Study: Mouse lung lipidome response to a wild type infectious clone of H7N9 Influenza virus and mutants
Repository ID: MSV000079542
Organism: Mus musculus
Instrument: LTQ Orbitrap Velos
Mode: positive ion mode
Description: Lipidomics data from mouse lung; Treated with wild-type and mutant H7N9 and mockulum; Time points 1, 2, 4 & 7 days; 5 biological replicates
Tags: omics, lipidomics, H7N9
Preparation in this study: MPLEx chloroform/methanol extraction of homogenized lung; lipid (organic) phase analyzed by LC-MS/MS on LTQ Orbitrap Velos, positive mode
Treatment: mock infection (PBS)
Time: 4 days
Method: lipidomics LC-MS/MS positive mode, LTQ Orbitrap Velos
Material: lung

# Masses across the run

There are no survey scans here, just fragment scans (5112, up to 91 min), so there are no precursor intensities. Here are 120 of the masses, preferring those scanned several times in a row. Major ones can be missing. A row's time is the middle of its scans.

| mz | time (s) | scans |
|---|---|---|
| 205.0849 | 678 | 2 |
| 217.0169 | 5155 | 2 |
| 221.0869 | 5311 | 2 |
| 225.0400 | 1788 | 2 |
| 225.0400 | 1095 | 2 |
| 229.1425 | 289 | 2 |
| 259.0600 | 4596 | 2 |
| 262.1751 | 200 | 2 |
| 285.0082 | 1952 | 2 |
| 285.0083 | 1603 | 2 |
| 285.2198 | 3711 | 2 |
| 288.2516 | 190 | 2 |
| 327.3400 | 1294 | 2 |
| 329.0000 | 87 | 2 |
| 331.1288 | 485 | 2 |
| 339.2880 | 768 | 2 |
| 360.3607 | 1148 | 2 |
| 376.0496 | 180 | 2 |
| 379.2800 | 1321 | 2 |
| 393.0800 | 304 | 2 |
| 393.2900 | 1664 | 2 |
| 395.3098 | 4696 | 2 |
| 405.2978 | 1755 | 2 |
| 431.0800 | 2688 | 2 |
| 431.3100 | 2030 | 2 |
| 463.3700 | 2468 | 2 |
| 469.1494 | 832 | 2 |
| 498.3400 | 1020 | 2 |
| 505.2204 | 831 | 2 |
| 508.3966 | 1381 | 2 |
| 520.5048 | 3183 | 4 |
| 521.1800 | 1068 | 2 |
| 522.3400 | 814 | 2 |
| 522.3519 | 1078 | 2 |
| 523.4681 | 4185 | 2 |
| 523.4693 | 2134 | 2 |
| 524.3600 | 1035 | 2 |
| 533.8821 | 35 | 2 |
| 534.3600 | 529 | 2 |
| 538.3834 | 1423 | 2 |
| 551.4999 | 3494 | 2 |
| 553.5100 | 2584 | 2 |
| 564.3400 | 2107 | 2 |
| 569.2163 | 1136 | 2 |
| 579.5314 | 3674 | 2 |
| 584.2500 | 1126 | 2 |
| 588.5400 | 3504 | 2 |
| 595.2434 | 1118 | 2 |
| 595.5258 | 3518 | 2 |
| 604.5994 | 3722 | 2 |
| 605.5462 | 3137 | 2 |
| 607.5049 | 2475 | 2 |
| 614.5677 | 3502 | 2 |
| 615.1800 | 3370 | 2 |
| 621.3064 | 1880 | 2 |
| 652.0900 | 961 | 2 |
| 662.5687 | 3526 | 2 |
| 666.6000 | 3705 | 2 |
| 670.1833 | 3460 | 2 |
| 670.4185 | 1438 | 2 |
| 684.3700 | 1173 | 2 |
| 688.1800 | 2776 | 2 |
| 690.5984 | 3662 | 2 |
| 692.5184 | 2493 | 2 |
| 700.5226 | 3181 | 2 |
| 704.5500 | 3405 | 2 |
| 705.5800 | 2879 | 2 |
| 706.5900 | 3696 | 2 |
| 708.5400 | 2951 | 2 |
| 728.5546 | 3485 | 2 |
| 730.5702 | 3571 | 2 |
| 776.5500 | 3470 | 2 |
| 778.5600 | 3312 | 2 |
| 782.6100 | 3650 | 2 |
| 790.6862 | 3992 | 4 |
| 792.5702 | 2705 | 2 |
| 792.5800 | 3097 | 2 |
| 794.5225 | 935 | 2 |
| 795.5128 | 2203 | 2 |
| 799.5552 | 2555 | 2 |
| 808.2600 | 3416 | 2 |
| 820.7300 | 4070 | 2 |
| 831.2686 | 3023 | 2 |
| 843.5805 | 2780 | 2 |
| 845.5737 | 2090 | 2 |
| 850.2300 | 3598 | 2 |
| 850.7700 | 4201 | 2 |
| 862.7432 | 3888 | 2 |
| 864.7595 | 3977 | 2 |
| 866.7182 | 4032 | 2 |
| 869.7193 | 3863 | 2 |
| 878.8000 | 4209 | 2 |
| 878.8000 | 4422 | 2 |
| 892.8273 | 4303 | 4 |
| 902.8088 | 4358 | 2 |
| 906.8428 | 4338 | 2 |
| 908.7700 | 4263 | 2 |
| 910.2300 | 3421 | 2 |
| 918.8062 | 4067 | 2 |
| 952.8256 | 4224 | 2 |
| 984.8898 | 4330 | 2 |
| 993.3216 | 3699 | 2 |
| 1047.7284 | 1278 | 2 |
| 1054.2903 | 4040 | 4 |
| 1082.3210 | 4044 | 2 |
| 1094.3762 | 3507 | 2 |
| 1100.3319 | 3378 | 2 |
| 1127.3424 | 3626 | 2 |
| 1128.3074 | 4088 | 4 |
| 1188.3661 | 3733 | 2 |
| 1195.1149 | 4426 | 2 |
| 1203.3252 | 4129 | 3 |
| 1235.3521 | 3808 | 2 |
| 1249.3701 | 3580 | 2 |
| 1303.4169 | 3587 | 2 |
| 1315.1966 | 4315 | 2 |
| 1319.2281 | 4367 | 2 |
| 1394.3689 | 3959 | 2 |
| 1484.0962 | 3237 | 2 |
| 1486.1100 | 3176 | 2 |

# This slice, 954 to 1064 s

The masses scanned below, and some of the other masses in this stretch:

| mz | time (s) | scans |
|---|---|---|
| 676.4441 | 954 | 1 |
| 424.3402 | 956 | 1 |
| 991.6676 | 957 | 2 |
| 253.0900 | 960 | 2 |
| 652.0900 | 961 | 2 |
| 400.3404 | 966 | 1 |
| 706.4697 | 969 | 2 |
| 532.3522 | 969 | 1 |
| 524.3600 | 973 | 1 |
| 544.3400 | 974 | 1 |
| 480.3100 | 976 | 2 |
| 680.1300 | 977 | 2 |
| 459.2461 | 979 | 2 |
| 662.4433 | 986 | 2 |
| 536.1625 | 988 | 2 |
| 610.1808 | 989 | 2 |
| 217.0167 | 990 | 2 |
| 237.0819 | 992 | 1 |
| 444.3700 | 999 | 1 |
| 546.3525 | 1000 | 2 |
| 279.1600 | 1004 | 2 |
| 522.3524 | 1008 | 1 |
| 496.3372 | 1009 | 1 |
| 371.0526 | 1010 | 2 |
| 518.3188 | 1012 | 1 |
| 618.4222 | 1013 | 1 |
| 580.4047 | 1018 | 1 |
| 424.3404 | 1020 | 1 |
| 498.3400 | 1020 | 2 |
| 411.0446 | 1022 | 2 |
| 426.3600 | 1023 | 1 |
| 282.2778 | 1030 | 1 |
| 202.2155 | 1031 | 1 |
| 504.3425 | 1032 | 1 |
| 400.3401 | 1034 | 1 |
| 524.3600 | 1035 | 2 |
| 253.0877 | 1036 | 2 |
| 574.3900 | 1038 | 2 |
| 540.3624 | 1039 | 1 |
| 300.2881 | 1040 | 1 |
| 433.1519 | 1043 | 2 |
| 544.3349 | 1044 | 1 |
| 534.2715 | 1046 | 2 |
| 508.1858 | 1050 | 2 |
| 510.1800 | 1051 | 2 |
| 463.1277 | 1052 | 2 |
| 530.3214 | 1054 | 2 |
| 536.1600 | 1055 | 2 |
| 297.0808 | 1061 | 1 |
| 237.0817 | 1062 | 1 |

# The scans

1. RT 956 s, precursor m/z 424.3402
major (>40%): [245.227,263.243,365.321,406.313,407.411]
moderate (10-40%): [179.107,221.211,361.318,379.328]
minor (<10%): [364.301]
Tentative composition C25H46NO4+. This scan alone may not settle the call. Much of the strong signal is not assigned to this ion.

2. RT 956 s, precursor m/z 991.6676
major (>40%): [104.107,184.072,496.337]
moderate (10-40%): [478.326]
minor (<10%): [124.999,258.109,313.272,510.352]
The ion is C48H101N2O14P2+. (p = 0.99). Likely class: Glycerophospholipids.
Annotated peaks:
- 104.107 = C5H14NO+
- 184.072 = C5H15NO4P+
- 478.326 = C24H49NO6P+
- 496.337 = C24H51NO7P+

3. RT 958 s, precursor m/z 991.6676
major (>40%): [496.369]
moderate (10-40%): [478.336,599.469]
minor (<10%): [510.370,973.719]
The ion is C48H101N2O14P2+. This scan alone may not settle the call. (p = 0.97)

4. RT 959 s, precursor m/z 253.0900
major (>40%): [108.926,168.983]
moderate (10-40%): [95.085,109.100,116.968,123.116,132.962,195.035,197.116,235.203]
Low-mass fragments fit 123.116 C9H15+, 109.100 C8H13+, 95.085 C7H11+. No confident formula. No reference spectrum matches.

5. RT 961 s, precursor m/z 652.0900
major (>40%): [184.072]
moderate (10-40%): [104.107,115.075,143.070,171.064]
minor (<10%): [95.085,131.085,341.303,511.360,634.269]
Low-mass fragments fit 143.070 C7H11O3+, 115.075 C6H11O2+, 104.107 C5H14NO+. Tentative formulas, best first: C30H22NO16+, score 0.79. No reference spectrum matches.

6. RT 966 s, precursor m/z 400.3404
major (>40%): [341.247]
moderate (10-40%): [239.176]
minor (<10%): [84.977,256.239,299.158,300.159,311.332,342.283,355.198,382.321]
Tentative composition C23H46NO4+. Much of the strong signal is not assigned to this ion.

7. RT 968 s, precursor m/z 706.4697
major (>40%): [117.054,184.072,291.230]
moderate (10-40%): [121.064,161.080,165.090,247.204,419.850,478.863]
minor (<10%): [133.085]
Low-mass fragments fit 133.085 C6H13O3+, 121.064 C8H9O+, 117.054 C5H9O3+. No confident formula. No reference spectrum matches.

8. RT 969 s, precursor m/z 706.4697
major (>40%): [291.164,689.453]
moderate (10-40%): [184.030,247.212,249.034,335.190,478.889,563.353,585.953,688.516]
Tentative composition C36H68NO12+. This scan alone may not settle the call.

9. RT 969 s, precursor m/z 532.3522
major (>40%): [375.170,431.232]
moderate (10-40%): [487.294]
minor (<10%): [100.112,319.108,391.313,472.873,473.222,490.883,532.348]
Mass differences fit C2H7N to 487.294. Low-mass fragments fit 100.112 C6H14N+. Tentative formulas, best first: C31H51NO4P+, score 0.35. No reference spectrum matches.

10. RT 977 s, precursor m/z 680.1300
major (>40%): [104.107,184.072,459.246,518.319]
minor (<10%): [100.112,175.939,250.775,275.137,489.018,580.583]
Low-mass fragments fit 104.107 C5H14NO+, 100.112 C6H14N+. Possible markers: 104.107 (choline). No confident formula. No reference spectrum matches.

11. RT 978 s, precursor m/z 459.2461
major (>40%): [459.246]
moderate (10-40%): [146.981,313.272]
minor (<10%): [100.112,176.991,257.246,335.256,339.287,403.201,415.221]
Tentatively C=COP(=O)(O)OCC(O)COC(=O)CCCCCCCCCCCCCCC or a related isomer (C21H41O7P, [M+Na]+). (p = 0.51). Likely class: Glycerophospholipids.
Annotated peaks:
- 146.981 = C2H5NaO4P+
- 313.272 = C19H37O3+
- 459.246 = precursor
Structure candidates for C21H41O7P [M+Na]+, most likely first:
- C=COP(=O)(O)OCC(O)COC(=O)CCCCCCCCCCCCCCC 0.25
- CCCCCCCCCCCCCCCC(=O)OCC(O)COP1(=O)OCCO1 (in silico) 0.10
- not listed 0.65

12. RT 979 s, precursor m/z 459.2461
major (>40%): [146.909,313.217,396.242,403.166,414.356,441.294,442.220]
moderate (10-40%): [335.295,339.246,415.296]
Tentative composition C25H35N2O6+.

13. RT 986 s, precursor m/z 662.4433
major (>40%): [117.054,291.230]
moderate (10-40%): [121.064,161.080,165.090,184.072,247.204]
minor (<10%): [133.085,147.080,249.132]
Tentatively CCCCCCCCCc1ccc(OCCOCCOCCOCCOCCOCCOCCOCCOCC(=O)OC)cc1 or a related isomer (C34H60O11, [M+NH4]+). (p = 0.52). Likely class: Phenol ethers.
Annotated peaks:
- 117.054 = C5H9O3+
- 121.064 = C8H9O+
- 133.085 = C6H13O3+
- 147.080 = C10H11O+
- 161.080 = C7H13O4+
- 165.090 = C10H13O2+
- 247.204 = C17H27O+
- 249.132 = C11H21O6+
- 291.230 = C19H31O2+
Structure candidates for C34H60O11 [M+NH4]+, most likely first:
- CCCCCCCCCc1ccc(OCCOCCOCCOCCOCCOCCOCCOCCOCC(=O)OC)cc1 0.24
- CCCCCCCCCc1ccc(OCCOCCOCCOCCOCCOCCOCCOCCOCCC(=O)O)cc1 0.17
- not listed 0.59

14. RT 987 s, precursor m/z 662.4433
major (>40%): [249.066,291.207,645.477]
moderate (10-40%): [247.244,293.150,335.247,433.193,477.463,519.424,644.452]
The ion is C34H64NO11+. This scan alone may not settle the call. Much of the strong signal is not assigned to this ion.

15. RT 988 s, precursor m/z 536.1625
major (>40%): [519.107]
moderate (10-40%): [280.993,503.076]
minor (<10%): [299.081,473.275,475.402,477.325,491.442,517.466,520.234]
Likely siloxane background ion. This scan alone may not settle the call. (p = 0.93)

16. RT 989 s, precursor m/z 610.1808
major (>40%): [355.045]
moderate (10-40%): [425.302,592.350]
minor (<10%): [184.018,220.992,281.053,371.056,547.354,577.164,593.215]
Likely siloxane background ion. This scan alone may not settle the call. (p = 0.93)

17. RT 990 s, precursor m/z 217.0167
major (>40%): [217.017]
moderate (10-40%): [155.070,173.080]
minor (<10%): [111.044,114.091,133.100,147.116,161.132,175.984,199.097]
Low-mass fragments fit 111.044 C6H7O2+. No confident formula. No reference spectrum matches.

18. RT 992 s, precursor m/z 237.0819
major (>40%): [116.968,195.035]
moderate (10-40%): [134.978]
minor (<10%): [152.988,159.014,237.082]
Likely inorganic or metal-containing ion. (p = 0.93)

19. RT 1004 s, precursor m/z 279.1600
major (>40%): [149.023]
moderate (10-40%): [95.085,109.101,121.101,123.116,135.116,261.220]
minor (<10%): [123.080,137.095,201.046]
Low-mass fragments fit 135.116 C10H15+, 123.116 C9H15+, 121.101 C9H13+, 109.101 C8H13+, 95.085 C7H11+. Tentative formulas, best first: C13H27O4S+, score 0.33. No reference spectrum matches.

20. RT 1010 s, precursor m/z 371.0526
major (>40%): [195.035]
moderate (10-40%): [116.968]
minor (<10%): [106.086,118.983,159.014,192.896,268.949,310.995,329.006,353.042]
Likely metal adduct ion. (p = 0.78)

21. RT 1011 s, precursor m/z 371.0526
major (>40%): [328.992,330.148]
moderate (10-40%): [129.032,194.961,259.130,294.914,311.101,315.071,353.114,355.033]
Likely metal adduct ion. This scan alone may not settle the call. (p = 0.76)

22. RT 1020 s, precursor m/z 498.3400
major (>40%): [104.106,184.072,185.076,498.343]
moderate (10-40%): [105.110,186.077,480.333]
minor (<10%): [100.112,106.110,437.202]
Low-mass fragments fit 104.106 C5H14NO+, 100.112 C6H14N+. Possible markers: 104.106 (choline). No confident formula. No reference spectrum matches.

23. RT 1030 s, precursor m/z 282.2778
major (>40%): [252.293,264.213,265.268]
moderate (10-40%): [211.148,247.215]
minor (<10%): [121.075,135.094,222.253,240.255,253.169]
Tentative composition C18H36NO+. Much of the strong signal is not assigned to this ion.

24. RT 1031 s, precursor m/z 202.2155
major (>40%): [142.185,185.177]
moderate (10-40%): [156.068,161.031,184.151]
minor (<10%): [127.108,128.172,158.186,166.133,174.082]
Tentative composition C12H28NO+. Much of the strong signal is not assigned to this ion.

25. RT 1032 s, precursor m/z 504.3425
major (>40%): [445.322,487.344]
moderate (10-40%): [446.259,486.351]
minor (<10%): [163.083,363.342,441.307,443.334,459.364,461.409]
The ion is C26H51NO6P+. This scan alone may not settle the call.

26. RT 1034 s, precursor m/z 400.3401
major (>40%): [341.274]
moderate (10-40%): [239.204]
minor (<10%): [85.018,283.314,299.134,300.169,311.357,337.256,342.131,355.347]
Tentative composition C23H46NO4+. This scan alone may not settle the call. Much of the strong signal is not assigned to this ion.

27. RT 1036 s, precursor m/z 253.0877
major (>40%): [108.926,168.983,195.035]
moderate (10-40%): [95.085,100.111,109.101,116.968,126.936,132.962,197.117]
Low-mass fragments fit 109.101 C8H13+, 95.085 C7H11+. No confident formula. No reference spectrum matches.

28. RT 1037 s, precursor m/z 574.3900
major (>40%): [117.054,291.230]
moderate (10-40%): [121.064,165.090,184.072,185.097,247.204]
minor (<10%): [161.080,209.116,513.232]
Tentatively CCCCCCCCCc1ccc(OCCOCCOCCOCCOCCOCCOCC(=O)OC)cc1 or a related isomer (C30H52O9, [M+NH4]+). (p = 0.51).
Annotated peaks:
- 117.054 = C5H9O3+
- 121.064 = C8H9O+
- 161.080 = C7H13O4+
- 165.090 = C10H13O2+
- 209.116 = C12H17O3+
- 247.204 = C17H27O+
- 291.230 = C19H31O2+
Structure candidates for C30H52O9 [M+NH4]+, most likely first:
- CCCCCCCCCc1ccc(OCCOCCOCCOCCOCCOCCOCC(=O)OC)cc1 0.25
- CCCCCCCCCc1ccc(OCCOCCOCCOCCOCCOCCOCCC(=O)O)cc1 0.14
- not listed 0.61

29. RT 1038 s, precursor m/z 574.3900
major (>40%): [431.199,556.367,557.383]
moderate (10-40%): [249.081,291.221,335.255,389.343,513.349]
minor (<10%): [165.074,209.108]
The ion is C30H56NO9+. This scan alone may not settle the call. Much of the strong signal is not assigned to this ion.

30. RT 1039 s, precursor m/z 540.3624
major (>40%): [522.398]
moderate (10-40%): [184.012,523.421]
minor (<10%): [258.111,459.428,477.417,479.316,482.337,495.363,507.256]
The ion is C26H55NO8P+. This scan alone may not settle the call. Much of the strong signal is not assigned to this ion.

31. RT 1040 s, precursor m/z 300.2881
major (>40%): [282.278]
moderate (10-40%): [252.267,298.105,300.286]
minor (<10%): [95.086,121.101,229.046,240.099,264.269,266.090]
Ion C18H38NO2+, likely [M+H]+ of C18H37NO2; structure open. (p = 0.81).
Annotated peaks:
- 95.086 = C7H11+
- 252.267 = C17H34N+
- 264.269 = C18H34N+
- 282.278 = C18H36NO+
- 300.286 = precursor

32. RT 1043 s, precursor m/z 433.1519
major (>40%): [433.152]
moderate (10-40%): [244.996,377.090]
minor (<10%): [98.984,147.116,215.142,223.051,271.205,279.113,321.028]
Mass differences fit C4H8 to 377.090. Low-mass fragments fit 147.116 C11H15+. No confident formula. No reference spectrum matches.

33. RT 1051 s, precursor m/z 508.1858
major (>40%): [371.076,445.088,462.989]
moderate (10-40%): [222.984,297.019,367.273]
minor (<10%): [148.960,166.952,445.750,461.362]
Likely siloxane background ion. This scan alone may not settle the call. (p = 0.93)

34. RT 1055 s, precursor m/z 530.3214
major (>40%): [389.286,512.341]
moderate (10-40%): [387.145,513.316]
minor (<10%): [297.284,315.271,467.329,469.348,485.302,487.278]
The ion is C27H49NO7P+. This scan alone may not settle the call. Much of the strong signal is not assigned to this ion.

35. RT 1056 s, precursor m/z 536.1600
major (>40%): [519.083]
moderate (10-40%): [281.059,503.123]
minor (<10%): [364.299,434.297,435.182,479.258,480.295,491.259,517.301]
Likely siloxane background ion. This scan alone may not settle the call. (p = 0.93)

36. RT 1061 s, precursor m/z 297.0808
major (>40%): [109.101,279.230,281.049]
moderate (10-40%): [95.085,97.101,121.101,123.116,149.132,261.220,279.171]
Likely siloxane background ion. This scan alone may not settle the call. (p = 0.93)

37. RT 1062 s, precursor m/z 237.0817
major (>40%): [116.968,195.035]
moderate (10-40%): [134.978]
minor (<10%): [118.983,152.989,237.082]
Likely inorganic or metal-containing ion. (p = 0.93)

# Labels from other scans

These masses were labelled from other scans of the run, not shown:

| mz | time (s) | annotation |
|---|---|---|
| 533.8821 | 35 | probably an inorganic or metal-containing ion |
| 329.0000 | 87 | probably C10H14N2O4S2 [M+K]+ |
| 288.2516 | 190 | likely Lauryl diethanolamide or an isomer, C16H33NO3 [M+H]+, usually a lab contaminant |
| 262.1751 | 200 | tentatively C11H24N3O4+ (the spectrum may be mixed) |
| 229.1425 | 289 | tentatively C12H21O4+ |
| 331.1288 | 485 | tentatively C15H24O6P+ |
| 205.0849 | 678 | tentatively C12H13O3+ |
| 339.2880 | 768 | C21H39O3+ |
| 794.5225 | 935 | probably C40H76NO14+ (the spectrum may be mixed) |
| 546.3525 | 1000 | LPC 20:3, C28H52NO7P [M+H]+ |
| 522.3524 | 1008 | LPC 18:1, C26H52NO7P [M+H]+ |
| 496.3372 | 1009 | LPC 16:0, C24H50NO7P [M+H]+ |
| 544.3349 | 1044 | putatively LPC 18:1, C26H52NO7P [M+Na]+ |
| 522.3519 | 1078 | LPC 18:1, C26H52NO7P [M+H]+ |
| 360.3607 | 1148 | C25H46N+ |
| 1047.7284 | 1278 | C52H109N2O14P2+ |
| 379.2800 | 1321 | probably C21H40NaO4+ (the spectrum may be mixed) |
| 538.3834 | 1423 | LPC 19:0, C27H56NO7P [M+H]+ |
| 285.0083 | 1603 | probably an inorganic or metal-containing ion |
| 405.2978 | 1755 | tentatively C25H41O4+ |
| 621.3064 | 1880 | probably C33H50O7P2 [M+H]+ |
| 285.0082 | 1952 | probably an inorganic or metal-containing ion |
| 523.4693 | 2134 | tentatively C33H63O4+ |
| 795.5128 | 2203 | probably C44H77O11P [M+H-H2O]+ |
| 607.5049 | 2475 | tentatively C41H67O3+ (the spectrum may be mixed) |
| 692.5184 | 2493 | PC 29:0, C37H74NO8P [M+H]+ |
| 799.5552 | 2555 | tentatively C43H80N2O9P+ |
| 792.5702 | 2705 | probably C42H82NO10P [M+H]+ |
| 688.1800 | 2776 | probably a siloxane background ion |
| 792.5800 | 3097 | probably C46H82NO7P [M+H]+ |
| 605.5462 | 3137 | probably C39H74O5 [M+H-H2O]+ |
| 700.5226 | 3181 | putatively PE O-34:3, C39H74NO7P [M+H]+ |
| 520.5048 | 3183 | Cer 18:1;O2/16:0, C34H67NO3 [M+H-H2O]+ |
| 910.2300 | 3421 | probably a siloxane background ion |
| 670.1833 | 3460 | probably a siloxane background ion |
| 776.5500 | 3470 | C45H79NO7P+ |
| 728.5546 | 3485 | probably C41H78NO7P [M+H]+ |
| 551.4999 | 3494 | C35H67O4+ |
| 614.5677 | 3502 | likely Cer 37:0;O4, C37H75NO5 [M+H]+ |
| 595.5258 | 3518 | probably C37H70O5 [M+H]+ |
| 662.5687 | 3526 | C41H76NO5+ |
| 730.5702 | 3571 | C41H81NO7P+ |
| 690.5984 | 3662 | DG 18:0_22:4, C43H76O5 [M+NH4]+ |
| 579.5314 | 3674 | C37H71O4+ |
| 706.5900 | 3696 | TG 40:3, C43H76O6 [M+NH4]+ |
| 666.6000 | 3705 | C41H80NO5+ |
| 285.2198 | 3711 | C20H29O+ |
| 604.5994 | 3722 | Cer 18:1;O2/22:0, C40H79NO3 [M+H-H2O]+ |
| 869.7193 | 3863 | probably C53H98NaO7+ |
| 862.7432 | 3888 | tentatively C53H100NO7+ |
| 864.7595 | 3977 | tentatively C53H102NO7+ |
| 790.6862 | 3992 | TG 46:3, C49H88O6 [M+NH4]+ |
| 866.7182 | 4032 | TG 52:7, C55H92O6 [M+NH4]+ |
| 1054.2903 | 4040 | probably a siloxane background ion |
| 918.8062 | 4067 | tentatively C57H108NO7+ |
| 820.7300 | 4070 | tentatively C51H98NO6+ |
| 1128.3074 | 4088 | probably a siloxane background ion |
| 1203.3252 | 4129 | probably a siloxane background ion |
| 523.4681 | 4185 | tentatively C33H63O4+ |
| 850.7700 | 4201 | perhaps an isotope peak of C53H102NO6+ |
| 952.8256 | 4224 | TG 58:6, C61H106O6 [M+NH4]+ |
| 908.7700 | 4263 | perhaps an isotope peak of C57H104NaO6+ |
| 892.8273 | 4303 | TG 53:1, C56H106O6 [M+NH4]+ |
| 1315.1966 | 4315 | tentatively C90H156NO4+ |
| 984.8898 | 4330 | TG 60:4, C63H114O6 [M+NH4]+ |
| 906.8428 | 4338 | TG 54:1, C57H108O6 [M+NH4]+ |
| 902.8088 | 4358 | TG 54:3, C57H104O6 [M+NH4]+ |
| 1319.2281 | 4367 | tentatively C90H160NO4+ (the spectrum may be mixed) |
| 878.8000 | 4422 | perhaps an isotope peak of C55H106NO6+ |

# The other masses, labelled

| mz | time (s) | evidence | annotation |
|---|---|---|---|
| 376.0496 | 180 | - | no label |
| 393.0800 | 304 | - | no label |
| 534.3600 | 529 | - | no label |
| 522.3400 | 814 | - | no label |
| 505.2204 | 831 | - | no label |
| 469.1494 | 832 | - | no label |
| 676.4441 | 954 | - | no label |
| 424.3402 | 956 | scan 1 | tentatively C25H46NO4+ (the spectrum may be mixed) |
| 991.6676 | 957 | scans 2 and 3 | C48H101N2O14P2+ |
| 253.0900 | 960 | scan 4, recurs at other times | no label (perhaps background, or a peak's tail) |
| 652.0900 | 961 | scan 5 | no label |
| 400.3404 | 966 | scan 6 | tentatively C23H46NO4+ (the spectrum may be mixed) |
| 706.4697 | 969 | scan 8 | tentatively C36H68NO12+ |
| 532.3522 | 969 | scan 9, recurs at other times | no label (perhaps background, or a peak's tail) |
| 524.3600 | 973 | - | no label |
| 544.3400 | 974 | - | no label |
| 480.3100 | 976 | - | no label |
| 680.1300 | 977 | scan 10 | no label |
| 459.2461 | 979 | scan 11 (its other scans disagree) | tentatively C=COP(=O)(O)OCC(O)COC(=O)CCCCCCCCCCCCCCC or an isomer, C21H41O7P [M+Na]+ |
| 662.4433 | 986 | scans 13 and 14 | tentatively CCCCCCCCCc1ccc(OCCOCCOCCOCCOCCOCCOCCOCCOCC(=O)OC)cc1 or an isomer, C34H60O11 [M+NH4]+, usually a lab contaminant |
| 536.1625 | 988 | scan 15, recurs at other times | probably a siloxane background ion (perhaps background, or a peak's tail) |
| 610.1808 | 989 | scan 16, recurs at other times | probably a siloxane background ion (perhaps background, or a peak's tail) |
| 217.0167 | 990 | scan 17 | no label |
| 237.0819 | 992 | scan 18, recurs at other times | probably an inorganic or metal-containing ion (perhaps background, or a peak's tail) |
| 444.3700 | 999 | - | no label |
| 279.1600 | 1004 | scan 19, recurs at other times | no label (perhaps background, or a peak's tail) |
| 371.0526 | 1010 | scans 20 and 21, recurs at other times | probably a metal adduct ion (perhaps background, or a peak's tail) |
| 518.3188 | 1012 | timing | probably [M+Na]+ of the molecule that gives 496.3372 (LPC 16:0) |
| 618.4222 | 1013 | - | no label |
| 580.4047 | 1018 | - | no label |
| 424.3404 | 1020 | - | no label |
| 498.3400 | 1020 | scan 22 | no label |
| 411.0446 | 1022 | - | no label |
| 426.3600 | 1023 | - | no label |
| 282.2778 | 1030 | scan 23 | tentatively C18H36NO+ (the spectrum may be mixed) |
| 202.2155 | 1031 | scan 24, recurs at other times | tentatively C12H28NO+ (the spectrum may be mixed) (perhaps background, or a peak's tail) |
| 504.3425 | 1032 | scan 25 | probably C26H51NO6P+ |
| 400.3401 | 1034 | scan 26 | tentatively C23H46NO4+ (the spectrum may be mixed) |
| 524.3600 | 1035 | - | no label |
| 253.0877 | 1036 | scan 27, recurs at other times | no label (perhaps background, or a peak's tail) |
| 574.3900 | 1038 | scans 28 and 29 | tentatively CCCCCCCCCc1ccc(OCCOCCOCCOCCOCCOCCOCC(=O)OC)cc1 or an isomer, C30H52O9 [M+NH4]+, usually a lab contaminant |
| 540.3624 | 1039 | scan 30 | probably C26H55NO8P+ (the spectrum may be mixed) |
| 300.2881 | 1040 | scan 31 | probably C18H37NO2 [M+H]+ |
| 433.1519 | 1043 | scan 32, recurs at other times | no label (perhaps background, or a peak's tail) |
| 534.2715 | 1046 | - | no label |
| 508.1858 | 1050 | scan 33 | probably a siloxane background ion |
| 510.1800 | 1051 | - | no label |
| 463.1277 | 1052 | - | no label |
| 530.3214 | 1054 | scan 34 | probably C27H49NO7P+ (the spectrum may be mixed) |
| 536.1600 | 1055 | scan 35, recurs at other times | probably a siloxane background ion (perhaps background, or a peak's tail) |
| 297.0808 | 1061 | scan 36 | probably a siloxane background ion |
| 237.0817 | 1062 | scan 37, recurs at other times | probably an inorganic or metal-containing ion (perhaps background, or a peak's tail) |
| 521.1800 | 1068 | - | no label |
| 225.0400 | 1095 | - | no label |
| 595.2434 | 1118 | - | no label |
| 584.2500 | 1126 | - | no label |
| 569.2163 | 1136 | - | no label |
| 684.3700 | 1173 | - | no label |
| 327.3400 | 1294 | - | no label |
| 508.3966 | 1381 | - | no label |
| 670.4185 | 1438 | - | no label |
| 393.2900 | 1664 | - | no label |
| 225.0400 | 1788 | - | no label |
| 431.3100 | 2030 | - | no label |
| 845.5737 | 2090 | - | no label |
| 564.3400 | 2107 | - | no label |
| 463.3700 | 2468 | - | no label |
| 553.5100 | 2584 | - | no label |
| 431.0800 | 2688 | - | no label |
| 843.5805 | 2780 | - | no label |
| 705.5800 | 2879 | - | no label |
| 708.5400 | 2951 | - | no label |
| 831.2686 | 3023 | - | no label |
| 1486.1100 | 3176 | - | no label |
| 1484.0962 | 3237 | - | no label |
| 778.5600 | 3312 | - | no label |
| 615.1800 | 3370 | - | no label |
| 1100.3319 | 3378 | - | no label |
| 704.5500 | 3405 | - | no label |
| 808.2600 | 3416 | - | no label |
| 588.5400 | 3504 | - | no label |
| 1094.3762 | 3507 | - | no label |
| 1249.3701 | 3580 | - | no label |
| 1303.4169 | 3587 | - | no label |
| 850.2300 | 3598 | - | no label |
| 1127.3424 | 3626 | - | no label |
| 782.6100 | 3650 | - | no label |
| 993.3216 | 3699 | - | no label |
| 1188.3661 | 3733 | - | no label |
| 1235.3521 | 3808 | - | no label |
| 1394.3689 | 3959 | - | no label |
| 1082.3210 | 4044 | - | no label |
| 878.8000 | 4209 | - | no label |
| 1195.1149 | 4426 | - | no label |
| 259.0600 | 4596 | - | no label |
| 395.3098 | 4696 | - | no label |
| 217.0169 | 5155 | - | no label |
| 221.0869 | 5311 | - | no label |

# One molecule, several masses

- At 1009 s, 2 masses probably come from one molecule, LPC 16:0 (C24H50NO7P): 496.3372 [M+H]+ and 518.3188 [M+Na]+.